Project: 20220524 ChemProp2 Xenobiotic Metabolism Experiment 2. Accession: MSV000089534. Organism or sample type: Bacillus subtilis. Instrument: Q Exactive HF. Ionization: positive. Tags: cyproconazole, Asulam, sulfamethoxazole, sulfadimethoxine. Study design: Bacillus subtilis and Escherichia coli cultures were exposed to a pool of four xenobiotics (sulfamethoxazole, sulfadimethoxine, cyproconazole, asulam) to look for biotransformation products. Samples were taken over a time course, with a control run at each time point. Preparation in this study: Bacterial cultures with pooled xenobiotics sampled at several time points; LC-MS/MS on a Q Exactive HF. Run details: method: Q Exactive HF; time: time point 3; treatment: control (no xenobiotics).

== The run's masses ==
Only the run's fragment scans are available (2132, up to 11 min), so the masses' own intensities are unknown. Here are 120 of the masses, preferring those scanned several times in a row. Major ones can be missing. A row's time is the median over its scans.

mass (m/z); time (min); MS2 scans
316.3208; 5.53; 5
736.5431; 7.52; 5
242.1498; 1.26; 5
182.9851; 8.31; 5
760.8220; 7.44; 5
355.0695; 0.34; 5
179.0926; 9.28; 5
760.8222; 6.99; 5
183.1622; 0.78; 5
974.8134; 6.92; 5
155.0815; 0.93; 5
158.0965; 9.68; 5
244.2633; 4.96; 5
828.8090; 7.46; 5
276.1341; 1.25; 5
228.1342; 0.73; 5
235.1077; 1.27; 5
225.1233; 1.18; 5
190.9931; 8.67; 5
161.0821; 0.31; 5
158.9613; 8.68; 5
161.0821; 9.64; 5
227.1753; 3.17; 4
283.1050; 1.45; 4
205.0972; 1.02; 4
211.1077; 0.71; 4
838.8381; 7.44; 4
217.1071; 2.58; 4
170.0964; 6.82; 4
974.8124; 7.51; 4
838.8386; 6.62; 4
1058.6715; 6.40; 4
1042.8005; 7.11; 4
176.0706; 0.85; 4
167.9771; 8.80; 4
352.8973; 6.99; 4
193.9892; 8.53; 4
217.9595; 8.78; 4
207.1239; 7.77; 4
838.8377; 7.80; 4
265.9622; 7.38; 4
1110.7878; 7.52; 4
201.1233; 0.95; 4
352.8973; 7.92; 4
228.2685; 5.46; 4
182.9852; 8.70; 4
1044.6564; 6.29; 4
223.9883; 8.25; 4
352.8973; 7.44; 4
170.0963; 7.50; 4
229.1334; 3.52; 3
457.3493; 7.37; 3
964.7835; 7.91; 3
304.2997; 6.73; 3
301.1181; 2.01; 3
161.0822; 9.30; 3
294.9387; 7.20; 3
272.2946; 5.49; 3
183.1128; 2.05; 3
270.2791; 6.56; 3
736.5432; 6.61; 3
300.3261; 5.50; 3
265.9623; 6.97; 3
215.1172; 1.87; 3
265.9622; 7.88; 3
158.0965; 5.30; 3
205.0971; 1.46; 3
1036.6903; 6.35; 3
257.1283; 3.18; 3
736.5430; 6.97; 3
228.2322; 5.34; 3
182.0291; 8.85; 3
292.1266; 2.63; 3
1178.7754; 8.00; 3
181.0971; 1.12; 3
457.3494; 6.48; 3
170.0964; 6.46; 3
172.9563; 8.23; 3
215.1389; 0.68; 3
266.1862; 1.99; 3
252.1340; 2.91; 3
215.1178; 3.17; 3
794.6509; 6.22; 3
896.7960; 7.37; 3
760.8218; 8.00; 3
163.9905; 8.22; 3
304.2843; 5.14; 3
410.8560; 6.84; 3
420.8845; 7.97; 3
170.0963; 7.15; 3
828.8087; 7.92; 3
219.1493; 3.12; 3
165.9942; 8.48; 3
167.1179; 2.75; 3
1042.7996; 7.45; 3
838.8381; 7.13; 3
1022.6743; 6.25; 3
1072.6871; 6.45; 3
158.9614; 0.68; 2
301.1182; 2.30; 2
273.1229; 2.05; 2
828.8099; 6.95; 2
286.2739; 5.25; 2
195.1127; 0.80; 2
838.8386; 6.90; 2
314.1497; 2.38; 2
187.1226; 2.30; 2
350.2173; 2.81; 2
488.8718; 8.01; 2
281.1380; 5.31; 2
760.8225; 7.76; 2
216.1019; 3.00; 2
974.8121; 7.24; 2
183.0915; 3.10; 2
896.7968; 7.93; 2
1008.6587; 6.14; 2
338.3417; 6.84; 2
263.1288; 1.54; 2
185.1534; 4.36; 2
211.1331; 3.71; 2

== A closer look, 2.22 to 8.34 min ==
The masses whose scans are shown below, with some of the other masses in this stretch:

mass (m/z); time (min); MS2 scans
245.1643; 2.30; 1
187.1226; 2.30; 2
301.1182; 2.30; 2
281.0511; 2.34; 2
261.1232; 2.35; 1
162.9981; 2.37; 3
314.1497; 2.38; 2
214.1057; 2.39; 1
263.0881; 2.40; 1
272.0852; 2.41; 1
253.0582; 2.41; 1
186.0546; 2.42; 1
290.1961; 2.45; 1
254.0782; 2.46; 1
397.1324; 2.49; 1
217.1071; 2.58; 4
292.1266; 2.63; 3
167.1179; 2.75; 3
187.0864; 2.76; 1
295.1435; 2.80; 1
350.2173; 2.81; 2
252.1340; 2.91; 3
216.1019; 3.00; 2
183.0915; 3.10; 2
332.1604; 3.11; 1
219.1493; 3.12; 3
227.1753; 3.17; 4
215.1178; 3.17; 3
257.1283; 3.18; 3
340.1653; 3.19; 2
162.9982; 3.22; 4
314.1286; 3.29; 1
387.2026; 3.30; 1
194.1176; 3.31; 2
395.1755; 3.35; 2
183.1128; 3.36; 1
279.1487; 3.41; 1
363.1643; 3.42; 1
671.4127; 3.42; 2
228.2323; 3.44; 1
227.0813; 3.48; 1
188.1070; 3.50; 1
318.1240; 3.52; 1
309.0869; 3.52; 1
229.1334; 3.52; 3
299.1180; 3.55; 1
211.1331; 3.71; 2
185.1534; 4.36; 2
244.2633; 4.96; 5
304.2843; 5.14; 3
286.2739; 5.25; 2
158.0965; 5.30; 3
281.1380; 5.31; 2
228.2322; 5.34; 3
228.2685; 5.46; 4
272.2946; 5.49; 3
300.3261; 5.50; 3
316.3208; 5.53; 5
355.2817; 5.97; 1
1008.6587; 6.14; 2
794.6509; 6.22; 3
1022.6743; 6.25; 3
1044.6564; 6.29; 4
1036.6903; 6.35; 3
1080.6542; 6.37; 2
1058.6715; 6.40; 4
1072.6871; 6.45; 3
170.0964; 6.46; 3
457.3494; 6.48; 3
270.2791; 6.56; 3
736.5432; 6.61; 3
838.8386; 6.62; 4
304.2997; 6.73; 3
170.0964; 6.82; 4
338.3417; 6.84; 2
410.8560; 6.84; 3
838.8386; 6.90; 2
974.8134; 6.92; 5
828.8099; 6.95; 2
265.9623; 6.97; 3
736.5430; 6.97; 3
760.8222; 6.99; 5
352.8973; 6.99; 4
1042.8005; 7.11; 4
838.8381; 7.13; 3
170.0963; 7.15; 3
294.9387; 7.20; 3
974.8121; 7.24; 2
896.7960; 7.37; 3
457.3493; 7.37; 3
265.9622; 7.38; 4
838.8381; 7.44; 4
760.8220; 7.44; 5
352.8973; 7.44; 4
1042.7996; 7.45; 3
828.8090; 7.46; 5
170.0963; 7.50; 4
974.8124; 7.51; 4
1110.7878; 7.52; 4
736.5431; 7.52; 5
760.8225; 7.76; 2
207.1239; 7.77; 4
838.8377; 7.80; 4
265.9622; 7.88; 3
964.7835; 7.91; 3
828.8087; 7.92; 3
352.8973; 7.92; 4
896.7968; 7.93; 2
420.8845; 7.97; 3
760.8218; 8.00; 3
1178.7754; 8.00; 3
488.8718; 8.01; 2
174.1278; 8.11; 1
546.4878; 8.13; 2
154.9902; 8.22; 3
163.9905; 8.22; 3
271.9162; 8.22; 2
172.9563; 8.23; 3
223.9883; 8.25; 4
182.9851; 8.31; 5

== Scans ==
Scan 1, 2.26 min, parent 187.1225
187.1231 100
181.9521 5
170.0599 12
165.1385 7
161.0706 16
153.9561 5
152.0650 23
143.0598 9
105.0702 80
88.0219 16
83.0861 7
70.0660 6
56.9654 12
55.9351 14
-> Tentative composition C12H15N2+. A better scan would help confirm this.

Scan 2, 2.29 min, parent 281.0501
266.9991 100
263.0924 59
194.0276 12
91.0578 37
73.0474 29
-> Likely siloxane background ion. A better scan would help confirm this. Confidence 0.93.

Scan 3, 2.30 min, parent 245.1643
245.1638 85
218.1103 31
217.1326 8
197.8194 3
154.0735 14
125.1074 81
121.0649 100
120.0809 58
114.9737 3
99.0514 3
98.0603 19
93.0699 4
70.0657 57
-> Candidate ion formulas, none certain: C15H21N2O+ 0.66. Assuming C15H21N2O+: fragment formulas: 125.1074 C7H13N2+, 121.0649 C8H9O+, 120.0809 C8H10N+, 98.0603 C5H8NO+, 93.0699 C7H9+, 70.0657 C4H8N+.

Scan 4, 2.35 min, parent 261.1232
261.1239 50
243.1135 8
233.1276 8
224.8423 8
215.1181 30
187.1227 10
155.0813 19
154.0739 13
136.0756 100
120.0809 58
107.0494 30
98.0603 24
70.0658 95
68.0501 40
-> [M+H]+ of C14H16N2O3; probably cyclo(tyrosyl-prolyl), O=C1NC(Cc2ccc(O)cc2)C(=O)N2CCCC12 or a near isomer. Confidence 0.88. Class: Carboxylic acids and derivatives.
Peak assignments: 68.0501 C4H6N+ | 70.0658 C4H8N+ | 98.0603 C5H8NO+ | 107.0494 C7H7O+ | 120.0809 C8H10N+ | 136.0756 C8H10NO+ | 154.0739 C7H10N2O2+• | 155.0813 C7H11N2O2+ | 187.1227 C12H15N2+ (C2H2O3 lost) | 215.1181 C13H15N2O+ (CH2O2 lost) | 233.1276 C13H17N2O2+ (CO lost) | 243.1135 C14H15N2O2+ (H2O lost) | 261.1239 C14H17N2O3+ (precursor)

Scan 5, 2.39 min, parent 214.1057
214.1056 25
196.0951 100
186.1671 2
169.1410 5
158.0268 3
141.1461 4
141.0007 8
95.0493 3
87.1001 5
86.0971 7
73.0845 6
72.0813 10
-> Precursor loses H2O to 196.0951. Fragments with one fitting formula: 72.0813 C4H10N+.

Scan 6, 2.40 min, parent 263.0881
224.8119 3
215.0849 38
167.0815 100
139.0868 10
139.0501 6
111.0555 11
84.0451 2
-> [M+H]+ of C10H18N2O2S2; a weak lead is 3,6-bis(2-methylsulfanylethyl)piperazine-2,5-dione, CSCCC1NC(=O)C(CCSC)NC1=O or something close to it. Confidence 0.68.
Peak assignments: 111.0555 C5H7N2O+ | 139.0501 C6H7N2O2+ | 139.0868 C7H11N2O+ | 167.0815 C8H11N2O2+ | 215.0849 C9H15N2O2S+ (CH4S lost)

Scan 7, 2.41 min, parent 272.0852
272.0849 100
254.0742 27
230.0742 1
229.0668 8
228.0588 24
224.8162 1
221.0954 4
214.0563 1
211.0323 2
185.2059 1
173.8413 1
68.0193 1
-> Likely formula C14H13N3OS ([M+H]+, ion C14H14N3OS+). Confidence 0.81.
Peak assignments: 211.0323 C12H7N2S+ (C2H7NO lost) | 221.0954 C14H11N3+• | 228.0588 C12H10N3S+ (C2H4O lost) | 229.0668 C12H11N3S+• | 254.0742 C14H12N3S+ (H2O lost) | 272.0849 C14H14N3OS+ (precursor)

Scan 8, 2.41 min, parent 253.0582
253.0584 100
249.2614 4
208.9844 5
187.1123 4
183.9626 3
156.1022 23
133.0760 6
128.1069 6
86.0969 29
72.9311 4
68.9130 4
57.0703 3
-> The ion is C12H10N2NaO3+. Another ion of the same compound would help confirm this.

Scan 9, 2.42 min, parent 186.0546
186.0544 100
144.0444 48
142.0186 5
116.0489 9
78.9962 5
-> Likely formula C11H7NO2 ([M+H]+, ion C11H8NO2+). Confidence 0.89.
Possible structures for C11H7NO2 [M+H]+ (probability): 7-acetyl-1-benzofuran-5-carbonitrile, CC(=O)c1cc(C#N)cc2ccoc12 (0.24) | 3-methylindeno[1,2-c][1,2]oxazol-4-one, Cc1onc2c1C(=O)c1ccccc1-2 (0.06) | 3-(3-acetyl-4-hydroxyphenyl)prop-2-ynenitrile, CC(=O)c1cc(C#CC#N)ccc1O (0.06) | not listed (0.64)
Peak assignments: 116.0489 C8H6N+ (C3H2O2 lost) | 144.0444 C9H6NO+ (C2H2O lost) | 186.0544 C11H8NO2+ (precursor)

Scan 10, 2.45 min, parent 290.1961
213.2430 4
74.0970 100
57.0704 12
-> Tentative composition C14H28NO5+. Confidence 0.81.
Peak assignments: 57.0704 C4H9+ | 74.0970 C4H12N+

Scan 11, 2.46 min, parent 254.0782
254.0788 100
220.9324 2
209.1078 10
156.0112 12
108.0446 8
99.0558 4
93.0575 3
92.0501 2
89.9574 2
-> Tentative composition C13H13NNaO3+. Another ion of the same compound would help confirm this.

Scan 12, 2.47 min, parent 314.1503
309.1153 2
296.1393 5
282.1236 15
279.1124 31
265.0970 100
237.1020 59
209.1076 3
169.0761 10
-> Tentative composition C17H20N3O3+. Confidence 0.73.
Peak assignments: 169.0761 C11H9N2+ | 237.1020 C15H13N2O+ (C2H7NO2 lost) | 265.0970 C16H13N2O2+ | 279.1124 C17H15N2O2+ (H2O + NH3 lost) | 282.1236 C16H16N3O2+ (CH4O lost) | 296.1393 C17H18N3O2+ (H2O lost)

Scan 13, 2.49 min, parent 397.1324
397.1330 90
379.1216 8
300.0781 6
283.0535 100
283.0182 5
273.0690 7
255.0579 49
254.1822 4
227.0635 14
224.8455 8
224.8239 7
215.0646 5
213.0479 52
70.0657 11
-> Likely formula C20H20N4O3S ([M+H]+, ion C20H21N4O3S+). Confidence 0.73.
Peak assignments: 70.0657 C4H8N+ | 213.0479 C12H9N2S+ | 215.0646 C12H11N2S+ | 227.0635 C13H11N2S+ | 255.0579 C14H11N2OS+ | 273.0690 C14H13N2O2S+ | 283.0535 C15H11N2O2S+ | 379.1216 C20H19N4O2S+ (H2O lost) | 397.1330 C20H21N4O3S+ (precursor)

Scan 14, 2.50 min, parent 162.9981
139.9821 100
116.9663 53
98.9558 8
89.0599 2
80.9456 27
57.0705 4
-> Likely inorganic or metal-containing ion. Confidence 0.80.

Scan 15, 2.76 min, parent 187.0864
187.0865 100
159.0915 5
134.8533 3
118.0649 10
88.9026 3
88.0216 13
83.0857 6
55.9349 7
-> The ion is C11H11N2O+. A better scan would help confirm this.

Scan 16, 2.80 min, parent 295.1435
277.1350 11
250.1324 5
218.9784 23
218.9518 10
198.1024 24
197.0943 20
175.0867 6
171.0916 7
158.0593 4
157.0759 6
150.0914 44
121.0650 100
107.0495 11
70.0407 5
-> Likely formula C18H18N2O2 ([M+H]+, ion C18H19N2O2+). Confidence 0.83.
Peak assignments: 107.0495 C7H7O+ | 121.0650 C8H9O+ | 150.0914 C9H12NO+ | 157.0759 C10H9N2+ | 158.0593 C10H8NO+ | 171.0916 C11H11N2+ | 175.0867 C10H11N2O+

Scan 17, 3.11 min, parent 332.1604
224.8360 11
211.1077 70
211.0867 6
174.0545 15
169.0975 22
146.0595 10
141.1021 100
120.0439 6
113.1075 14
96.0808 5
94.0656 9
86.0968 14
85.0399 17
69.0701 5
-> Tentative composition C17H22N3O4+. Confidence 0.70.
Peak assignments: 69.0701 C5H9+ | 85.0399 C3H5N2O+ | 86.0968 C5H12N+ | 94.0656 C6H8N+ | 96.0808 C6H10N+ | 113.1075 C6H13N2+ | 120.0439 C7H6NO+ | 141.1021 C7H13N2O+ | 146.0595 C9H8NO+ | 169.0975 C8H13N2O2+ | 174.0545 C10H8NO2+ | 211.0867 C13H11N2O+ | 211.1077 C10H15N2O3+

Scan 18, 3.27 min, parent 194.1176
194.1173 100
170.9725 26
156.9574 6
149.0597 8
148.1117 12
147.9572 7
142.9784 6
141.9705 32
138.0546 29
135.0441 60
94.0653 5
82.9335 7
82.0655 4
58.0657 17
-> The ion is C11H16NO2+. A better scan would help confirm this. Confidence 0.98.
Peak assignments: 58.0657 C3H8N+ | 82.0655 C5H8N+ | 94.0653 C6H8N+ | 135.0441 C8H7O2+ (C3H9N lost) | 138.0546 C7H8NO2+ (C4H8 lost) | 148.1117 C10H14N+ (CH2O2 lost) | 149.0597 C9H9O2+ (C2H7N lost) | 194.1173 C11H16NO2+ (precursor)

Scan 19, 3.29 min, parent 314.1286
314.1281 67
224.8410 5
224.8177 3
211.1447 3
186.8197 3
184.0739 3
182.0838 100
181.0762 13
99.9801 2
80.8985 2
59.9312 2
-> Likely formula C20H15N3O ([M+H]+, ion C20H16N3O+). Confidence 0.78.
Possible structures for C20H15N3O [M+H]+ (probability): 3-(9H-pyrido[3,4-b]indol-1-ylmethyl)-1,3-dihydroindol-2-one, O=C1Nc2ccccc2C1Cc1nccc2c1[nH]c1ccccc12 (0.31) | O=C1Nc2ccccc2C1Nc1ccc2[nH]c3ccccc3c2c1 (in silico) (0.07) | not listed (0.62)
Peak assignments: 181.0762 C12H9N2+ | 182.0838 C12H10N2+• | 314.1281 C20H16N3O+ (precursor)

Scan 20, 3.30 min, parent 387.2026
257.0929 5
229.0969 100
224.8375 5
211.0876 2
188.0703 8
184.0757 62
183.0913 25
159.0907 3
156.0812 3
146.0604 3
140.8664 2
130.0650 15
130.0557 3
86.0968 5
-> Candidate ion formulas, none certain: C20H27N4O4+ 0.85. The first would be C20H26N4O4 as [M+H]+. Assuming C20H27N4O4+: fragment formulas: 257.0929 C14H13N2O3+, 229.0969 C13H13N2O2+, 188.0703 C11H10NO2+, 184.0757 C12H10NO+, 183.0913 C12H11N2+, 130.0650 C9H8N+, 86.0968 C5H12N+.

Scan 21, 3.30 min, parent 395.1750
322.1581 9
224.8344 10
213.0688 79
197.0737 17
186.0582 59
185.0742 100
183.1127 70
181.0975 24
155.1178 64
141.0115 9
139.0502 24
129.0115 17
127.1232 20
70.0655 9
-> Fragments with one fitting formula: 155.1178 C8H15N2O+, 139.0502 C6H7N2O2+, 127.1232 C7H15N2+, 70.0655 C4H8N+. Candidate ion formulas, none certain: C18H27N4O4S+ 0.15.

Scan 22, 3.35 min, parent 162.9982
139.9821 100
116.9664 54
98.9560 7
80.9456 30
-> Likely inorganic or metal-containing ion. Confidence 0.80.

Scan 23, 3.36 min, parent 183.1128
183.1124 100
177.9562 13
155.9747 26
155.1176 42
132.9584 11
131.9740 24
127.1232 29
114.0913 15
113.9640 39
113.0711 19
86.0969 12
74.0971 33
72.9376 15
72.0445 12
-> Tentative composition C9H15N2O2+. This spectrum alone may not be enough to confirm it. Confidence 0.82.
Possible structures for C9H14N2O2 [M+H]+ (probability): Cyclo(dehydroala-Leu), C=C1NC(=O)C(CC(C)C)NC1=O (0.16) | Cyclo-(dehydroAla-Ile), C=C1NC(=O)C(C(C)CC)NC1=O (0.03) | not listed (0.81)
Peak assignments: 72.0445 C3H6NO+ | 74.0971 C4H12N+ | 86.0969 C5H12N+ (C4H3NO2 lost) | 113.0711 C5H9N2O+ (C4H6O lost) | 114.0913 C6H12NO+ (C3H3NO lost) | 127.1232 C7H15N2+ (C2O2 lost) | 155.1176 C8H15N2O+ (CO lost) | 183.1124 C9H15N2O2+ (precursor)

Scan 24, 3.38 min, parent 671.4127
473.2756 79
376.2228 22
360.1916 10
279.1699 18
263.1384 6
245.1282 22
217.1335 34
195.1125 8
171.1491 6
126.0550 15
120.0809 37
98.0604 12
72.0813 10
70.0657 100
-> [M+H]+ of C35H54N6O7; a weak lead is CC(C)CC(NC(=O)C(Cc1ccccc1)NC(=O)C1CCCN1C(=O)C1CCCN1C(=O)C(NC(=O)C(N)C(C)C)C(C)C)C(=O)O or something close to it. Confidence 0.61.
Peak assignments: 70.0657 C4H8N+ | 72.0813 C4H10N+ | 98.0604 C5H8NO+ | 120.0809 C8H10N+ | 126.0550 C6H8NO2+ | 171.1491 C9H19N2O+ | 195.1125 C10H15N2O2+ | 217.1335 C13H17N2O+ | 245.1282 C14H17N2O2+ | 263.1384 C14H19N2O3+ | 279.1699 C15H23N2O3+ | 360.1916 C19H26N3O4+ | 376.2228 C20H30N3O4+ | 473.2756 C25H37N4O5+

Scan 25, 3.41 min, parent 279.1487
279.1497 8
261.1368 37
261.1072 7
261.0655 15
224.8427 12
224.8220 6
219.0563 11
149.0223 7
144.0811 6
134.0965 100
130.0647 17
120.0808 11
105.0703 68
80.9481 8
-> Fragments with one fitting formula: 144.0811 C10H10N+, 134.0965 C9H12N+, 130.0647 C9H8N+, 120.0808 C8H10N+, 105.0703 C8H9+. Commonly read as 130.0647 (indole methylene), though other structures fit.

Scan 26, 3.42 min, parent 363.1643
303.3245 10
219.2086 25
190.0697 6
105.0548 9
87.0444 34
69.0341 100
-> Tentatively CC(O)CC(=O)OC(C)CC(=O)OC(C)CC(=O)OC(C)CC(=O)O (C16H26O9, [M+H]+). A better scan would help confirm this. Confidence 0.58.
Possible structures for C16H26O9 [M+H]+ (probability): CC(O)CC(=O)OC(C)CC(=O)OC(C)CC(=O)OC(C)CC(=O)O (0.58) | not listed (0.42)
Peak assignments: 69.0341 C4H5O+ | 87.0444 C4H7O2+ | 105.0548 C4H9O3+

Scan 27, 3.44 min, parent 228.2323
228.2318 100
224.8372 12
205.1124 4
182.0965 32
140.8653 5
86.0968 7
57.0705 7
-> Tentative composition C14H30NO+. A better scan would help confirm this.

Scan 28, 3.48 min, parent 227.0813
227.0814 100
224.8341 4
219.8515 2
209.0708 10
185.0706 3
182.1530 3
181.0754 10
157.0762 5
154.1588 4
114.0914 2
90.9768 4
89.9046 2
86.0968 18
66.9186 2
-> Tentative composition C13H11N2O2+.

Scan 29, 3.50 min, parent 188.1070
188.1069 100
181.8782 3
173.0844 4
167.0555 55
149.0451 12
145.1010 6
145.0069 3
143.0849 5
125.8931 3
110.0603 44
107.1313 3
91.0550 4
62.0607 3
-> The ion is C12H14NO+. A better scan would help confirm this.

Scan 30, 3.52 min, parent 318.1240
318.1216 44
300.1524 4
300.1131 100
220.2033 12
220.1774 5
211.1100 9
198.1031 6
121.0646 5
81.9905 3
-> Precursor loses H2O to 300.1131. Candidate ion formulas, none certain: C19H16N3O2+ 0.85. The first would be C19H15N3O2 as [M+H]+. Assuming C19H16N3O2+: assigned ions: 300.1131 C19H14N3O+, 198.1031 C12H12N3+, 121.0646 C8H9O+.

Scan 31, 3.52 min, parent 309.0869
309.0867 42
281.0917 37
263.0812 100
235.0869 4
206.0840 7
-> [M+H]+ of C17H12N2O4, probably Flazin, O=C(O)c1cc2c([nH]c3ccccc32)c(-c2ccc(CO)o2)n1. Confidence 0.76.
Possible structures for C17H12N2O4 [M+H]+ (probability): Flazin, O=C(O)c1cc2c([nH]c3ccccc32)c(-c2ccc(CO)o2)n1 (0.76) | not listed (0.24)
Peak assignments: 263.0812 C16H11N2O2+ (CH2O2 lost) | 281.0917 C16H13N2O3+ (CO lost) | 309.0867 C17H13N2O4+ (precursor)

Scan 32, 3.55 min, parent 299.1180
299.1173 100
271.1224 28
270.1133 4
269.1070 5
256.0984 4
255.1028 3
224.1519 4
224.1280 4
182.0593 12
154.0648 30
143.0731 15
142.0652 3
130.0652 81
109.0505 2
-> Tentative composition C20H15N2O+. Confidence 0.75.
Peak assignments: 130.0652 C9H8N+ | 143.0731 C10H9N+• | 154.0648 C11H8N+ | 182.0593 C12H8NO+ | 269.1070 C19H13N2+ (CH2O lost) | 271.1224 C19H15N2+ (CO lost) | 299.1173 C20H15N2O+ (precursor)

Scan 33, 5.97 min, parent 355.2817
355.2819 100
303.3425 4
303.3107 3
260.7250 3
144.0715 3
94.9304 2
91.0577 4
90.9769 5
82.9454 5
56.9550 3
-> The ion is C19H40NaO4+. Another ion of the same compound would help confirm this.

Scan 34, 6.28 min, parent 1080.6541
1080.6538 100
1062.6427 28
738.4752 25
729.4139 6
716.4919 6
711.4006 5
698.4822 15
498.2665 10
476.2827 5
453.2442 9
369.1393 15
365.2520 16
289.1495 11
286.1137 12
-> Precursor loses H2O to 1062.6427.

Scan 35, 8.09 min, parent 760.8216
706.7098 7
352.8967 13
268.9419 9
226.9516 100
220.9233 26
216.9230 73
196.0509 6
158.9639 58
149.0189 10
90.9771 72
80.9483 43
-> Reads as salt cluster ion (C10H10O20ClNa12+). Confidence 0.74.

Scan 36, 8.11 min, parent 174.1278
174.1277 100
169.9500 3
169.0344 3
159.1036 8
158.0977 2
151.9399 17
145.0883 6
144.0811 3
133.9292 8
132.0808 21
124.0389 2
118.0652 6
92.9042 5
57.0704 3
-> [M+H]+ of C12H15N, probably 2,2,4-Trimethyl-1,2-dihydroquinoline, CC1=CC(C)(C)Nc2ccccc21. Confidence 0.81.
Possible structures for C12H15N [M+H]+ (probability): 2,2,4-Trimethyl-1,2-dihydroquinoline, CC1=CC(C)(C)Nc2ccccc21 (0.81) | not listed (0.19)
Peak assignments: 57.0704 C4H9+ | 118.0652 C8H8N+ (C4H8 lost) | 132.0808 C9H10N+ (C3H6 lost) | 144.0811 C10H10N+ (C2H6 lost) | 145.0883 C10H11N+• | 159.1036 C11H13N+• | 174.1277 C12H16N+ (precursor)

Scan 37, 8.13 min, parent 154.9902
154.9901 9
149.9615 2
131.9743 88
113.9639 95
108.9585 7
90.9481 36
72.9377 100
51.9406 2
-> Likely inorganic or metal-containing ion. Confidence 0.80.

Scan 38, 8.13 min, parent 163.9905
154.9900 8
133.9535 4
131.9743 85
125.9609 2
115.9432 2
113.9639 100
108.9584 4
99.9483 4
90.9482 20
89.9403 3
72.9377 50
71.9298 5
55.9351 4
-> Likely inorganic or metal-containing ion. Confidence 0.80.

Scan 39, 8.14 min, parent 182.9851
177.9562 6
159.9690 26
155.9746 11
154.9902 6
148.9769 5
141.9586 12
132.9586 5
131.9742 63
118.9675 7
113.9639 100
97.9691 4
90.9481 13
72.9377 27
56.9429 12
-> Likely inorganic or metal-containing ion. Confidence 0.80.

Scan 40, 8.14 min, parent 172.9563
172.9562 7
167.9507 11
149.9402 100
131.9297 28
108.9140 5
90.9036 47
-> Likely inorganic or metal-containing ion. Confidence 0.80.

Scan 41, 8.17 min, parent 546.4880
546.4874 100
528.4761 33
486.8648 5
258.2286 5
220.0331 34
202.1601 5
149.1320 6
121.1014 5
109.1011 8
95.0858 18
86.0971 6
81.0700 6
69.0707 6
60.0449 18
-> Tentative composition C35H64NO3+. Confidence 0.74.
Peak assignments: 60.0449 C2H6NO+ | 69.0707 C5H9+ | 81.0700 C6H9+ | 86.0971 C5H12N+ | 95.0858 C7H11+ | 109.1011 C8H13+ | 121.1014 C9H13+ | 149.1320 C11H17+ | 528.4761 C35H62NO2+ (H2O lost) | 546.4874 C35H64NO3+ (precursor)

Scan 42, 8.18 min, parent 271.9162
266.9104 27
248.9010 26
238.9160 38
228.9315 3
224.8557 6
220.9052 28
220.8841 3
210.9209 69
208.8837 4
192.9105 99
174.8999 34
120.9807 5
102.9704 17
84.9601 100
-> Likely inorganic or metal-containing ion. Confidence 0.80.

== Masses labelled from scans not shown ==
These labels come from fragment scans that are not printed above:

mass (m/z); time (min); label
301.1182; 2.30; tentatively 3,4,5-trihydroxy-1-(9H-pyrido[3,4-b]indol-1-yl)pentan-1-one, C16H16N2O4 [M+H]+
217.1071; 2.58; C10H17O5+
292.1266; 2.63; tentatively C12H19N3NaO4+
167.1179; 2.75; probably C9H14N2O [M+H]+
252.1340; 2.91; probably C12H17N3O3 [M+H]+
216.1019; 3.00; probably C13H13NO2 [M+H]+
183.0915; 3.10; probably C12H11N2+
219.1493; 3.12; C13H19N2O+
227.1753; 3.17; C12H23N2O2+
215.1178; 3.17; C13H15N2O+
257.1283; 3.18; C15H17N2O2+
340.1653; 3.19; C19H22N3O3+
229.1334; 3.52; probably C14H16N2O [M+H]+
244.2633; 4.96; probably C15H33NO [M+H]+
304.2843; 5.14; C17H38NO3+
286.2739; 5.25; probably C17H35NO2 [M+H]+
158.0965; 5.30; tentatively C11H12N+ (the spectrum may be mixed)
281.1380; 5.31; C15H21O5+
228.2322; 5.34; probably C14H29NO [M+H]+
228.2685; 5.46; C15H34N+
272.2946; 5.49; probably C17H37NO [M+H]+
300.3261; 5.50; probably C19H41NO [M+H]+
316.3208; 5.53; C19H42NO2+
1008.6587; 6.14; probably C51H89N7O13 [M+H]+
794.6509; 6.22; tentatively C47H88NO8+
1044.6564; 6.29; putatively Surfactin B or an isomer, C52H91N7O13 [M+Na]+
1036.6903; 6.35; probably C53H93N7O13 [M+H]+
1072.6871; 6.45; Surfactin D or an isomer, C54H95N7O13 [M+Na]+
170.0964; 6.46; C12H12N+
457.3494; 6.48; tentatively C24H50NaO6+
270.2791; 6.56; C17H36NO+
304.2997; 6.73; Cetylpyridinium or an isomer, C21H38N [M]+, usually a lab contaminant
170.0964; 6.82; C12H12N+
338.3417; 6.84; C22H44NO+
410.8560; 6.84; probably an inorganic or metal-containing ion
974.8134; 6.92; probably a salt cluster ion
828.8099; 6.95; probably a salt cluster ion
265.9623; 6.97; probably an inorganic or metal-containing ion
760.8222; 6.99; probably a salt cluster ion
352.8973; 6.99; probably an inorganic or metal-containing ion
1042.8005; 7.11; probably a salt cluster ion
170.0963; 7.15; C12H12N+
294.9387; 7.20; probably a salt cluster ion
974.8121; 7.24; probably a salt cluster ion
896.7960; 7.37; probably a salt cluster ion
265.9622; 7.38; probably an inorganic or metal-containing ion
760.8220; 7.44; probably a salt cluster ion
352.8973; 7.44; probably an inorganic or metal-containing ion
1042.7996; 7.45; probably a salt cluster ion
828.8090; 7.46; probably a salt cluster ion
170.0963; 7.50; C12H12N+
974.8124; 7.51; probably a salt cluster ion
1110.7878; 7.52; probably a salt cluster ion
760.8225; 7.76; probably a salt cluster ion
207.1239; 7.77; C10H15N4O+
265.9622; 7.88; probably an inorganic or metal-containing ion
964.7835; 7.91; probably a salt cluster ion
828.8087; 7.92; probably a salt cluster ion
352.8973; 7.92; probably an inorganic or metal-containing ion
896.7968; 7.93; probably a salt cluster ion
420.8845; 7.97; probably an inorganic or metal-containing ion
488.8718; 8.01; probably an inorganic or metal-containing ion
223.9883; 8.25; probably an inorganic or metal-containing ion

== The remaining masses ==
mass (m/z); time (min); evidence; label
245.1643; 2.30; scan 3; unlabelled
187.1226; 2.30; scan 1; tentatively C12H15N2+
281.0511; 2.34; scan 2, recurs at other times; probably a siloxane background ion (perhaps background, or a peak's tail)
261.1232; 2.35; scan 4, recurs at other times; likely cyclo(tyrosyl-prolyl) or an isomer, C14H16N2O3 [M+H]+ (perhaps background, or a peak's tail)
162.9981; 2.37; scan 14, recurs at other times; probably an inorganic or metal-containing ion (perhaps background, or a peak's tail)
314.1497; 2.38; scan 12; tentatively C17H20N3O3+
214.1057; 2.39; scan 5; unlabelled
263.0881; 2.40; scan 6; tentatively 3,6-bis(2-methylsulfanylethyl)piperazine-2,5-dione or an isomer, C10H18N2O2S2 [M+H]+
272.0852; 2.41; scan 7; probably C14H13N3OS [M+H]+
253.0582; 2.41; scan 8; probably C12H10N2NaO3+
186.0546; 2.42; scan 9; probably C11H7NO2 [M+H]+
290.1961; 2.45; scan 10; tentatively C14H28NO5+
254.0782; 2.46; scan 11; tentatively C13H13NNaO3+
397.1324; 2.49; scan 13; probably C20H20N4O3S [M+H]+
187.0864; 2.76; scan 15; probably C11H11N2O+
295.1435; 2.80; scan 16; probably C18H18N2O2 [M+H]+
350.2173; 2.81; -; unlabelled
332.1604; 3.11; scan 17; tentatively C17H22N3O4+
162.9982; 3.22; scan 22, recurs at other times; probably an inorganic or metal-containing ion (perhaps background, or a peak's tail)
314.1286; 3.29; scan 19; probably C20H15N3O [M+H]+
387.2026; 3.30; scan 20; unlabelled
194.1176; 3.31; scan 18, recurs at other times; probably C11H16NO2+ (perhaps background, or a peak's tail)
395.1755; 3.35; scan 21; unlabelled
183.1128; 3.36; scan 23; tentatively C9H15N2O2+
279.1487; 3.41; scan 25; unlabelled
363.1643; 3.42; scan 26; tentatively CC(O)CC(=O)OC(C)CC(=O)OC(C)CC(=O)OC(C)CC(=O)O, C16H26O9 [M+H]+
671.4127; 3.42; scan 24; tentatively CC(C)CC(NC(=O)C(Cc1ccccc1)NC(=O)C1CCCN1C(=O)C1CCCN1C(=O)C(NC(=O)C(N)C(C)C)C(C)C)C(=O)O or an isomer, C35H54N6O7 [M+H]+
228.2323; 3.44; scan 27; tentatively C14H30NO+
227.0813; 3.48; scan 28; tentatively C13H11N2O2+
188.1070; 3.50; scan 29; probably C12H14NO+
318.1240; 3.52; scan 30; unlabelled
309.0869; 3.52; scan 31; likely Flazin, C17H12N2O4 [M+H]+
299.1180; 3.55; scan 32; tentatively C20H15N2O+
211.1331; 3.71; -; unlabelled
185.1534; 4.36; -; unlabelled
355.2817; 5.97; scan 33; probably C19H40NaO4+
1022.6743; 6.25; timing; probably [M+H]+ of the molecule that gives 1044.6564 (putatively Surfactin B or an isomer)
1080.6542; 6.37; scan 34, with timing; probably [M+2Na-H]+ of the molecule that gives 1036.6903 (C53H93N7O13)
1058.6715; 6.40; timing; probably [M+Na]+ of the molecule that gives 1036.6903 (C53H93N7O13)
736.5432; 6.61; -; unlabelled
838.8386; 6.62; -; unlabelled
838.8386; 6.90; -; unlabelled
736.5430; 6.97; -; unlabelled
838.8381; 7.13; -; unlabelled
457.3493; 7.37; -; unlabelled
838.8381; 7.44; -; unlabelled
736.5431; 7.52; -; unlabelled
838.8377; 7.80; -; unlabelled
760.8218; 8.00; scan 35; probably a salt cluster ion
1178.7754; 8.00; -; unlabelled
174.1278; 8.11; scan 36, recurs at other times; likely 2,2,4-Trimethyl-1,2-dihydroquinoline, C12H15N [M+H]+, usually a lab contaminant (perhaps background, or a peak's tail)
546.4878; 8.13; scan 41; tentatively C35H64NO3+
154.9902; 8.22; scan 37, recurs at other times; probably an inorganic or metal-containing ion (perhaps background, or a peak's tail)
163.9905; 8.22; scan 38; probably an inorganic or metal-containing ion
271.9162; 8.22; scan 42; probably an inorganic or metal-containing ion
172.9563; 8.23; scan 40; probably an inorganic or metal-containing ion
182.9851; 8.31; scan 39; probably an inorganic or metal-containing ion

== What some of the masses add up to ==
- At 6.29 min, 2 masses probably come from one molecule, putatively Surfactin B or an isomer (C52H91N7O13): 1044.6564 [M+Na]+ and 1022.6743 [M+H]+.
- At 6.35 min, 3 masses probably come from one molecule, C53H93N7O13: 1036.6903 [M+H]+, 1058.6715 [M+Na]+ and 1080.6542 [M+2Na-H]+.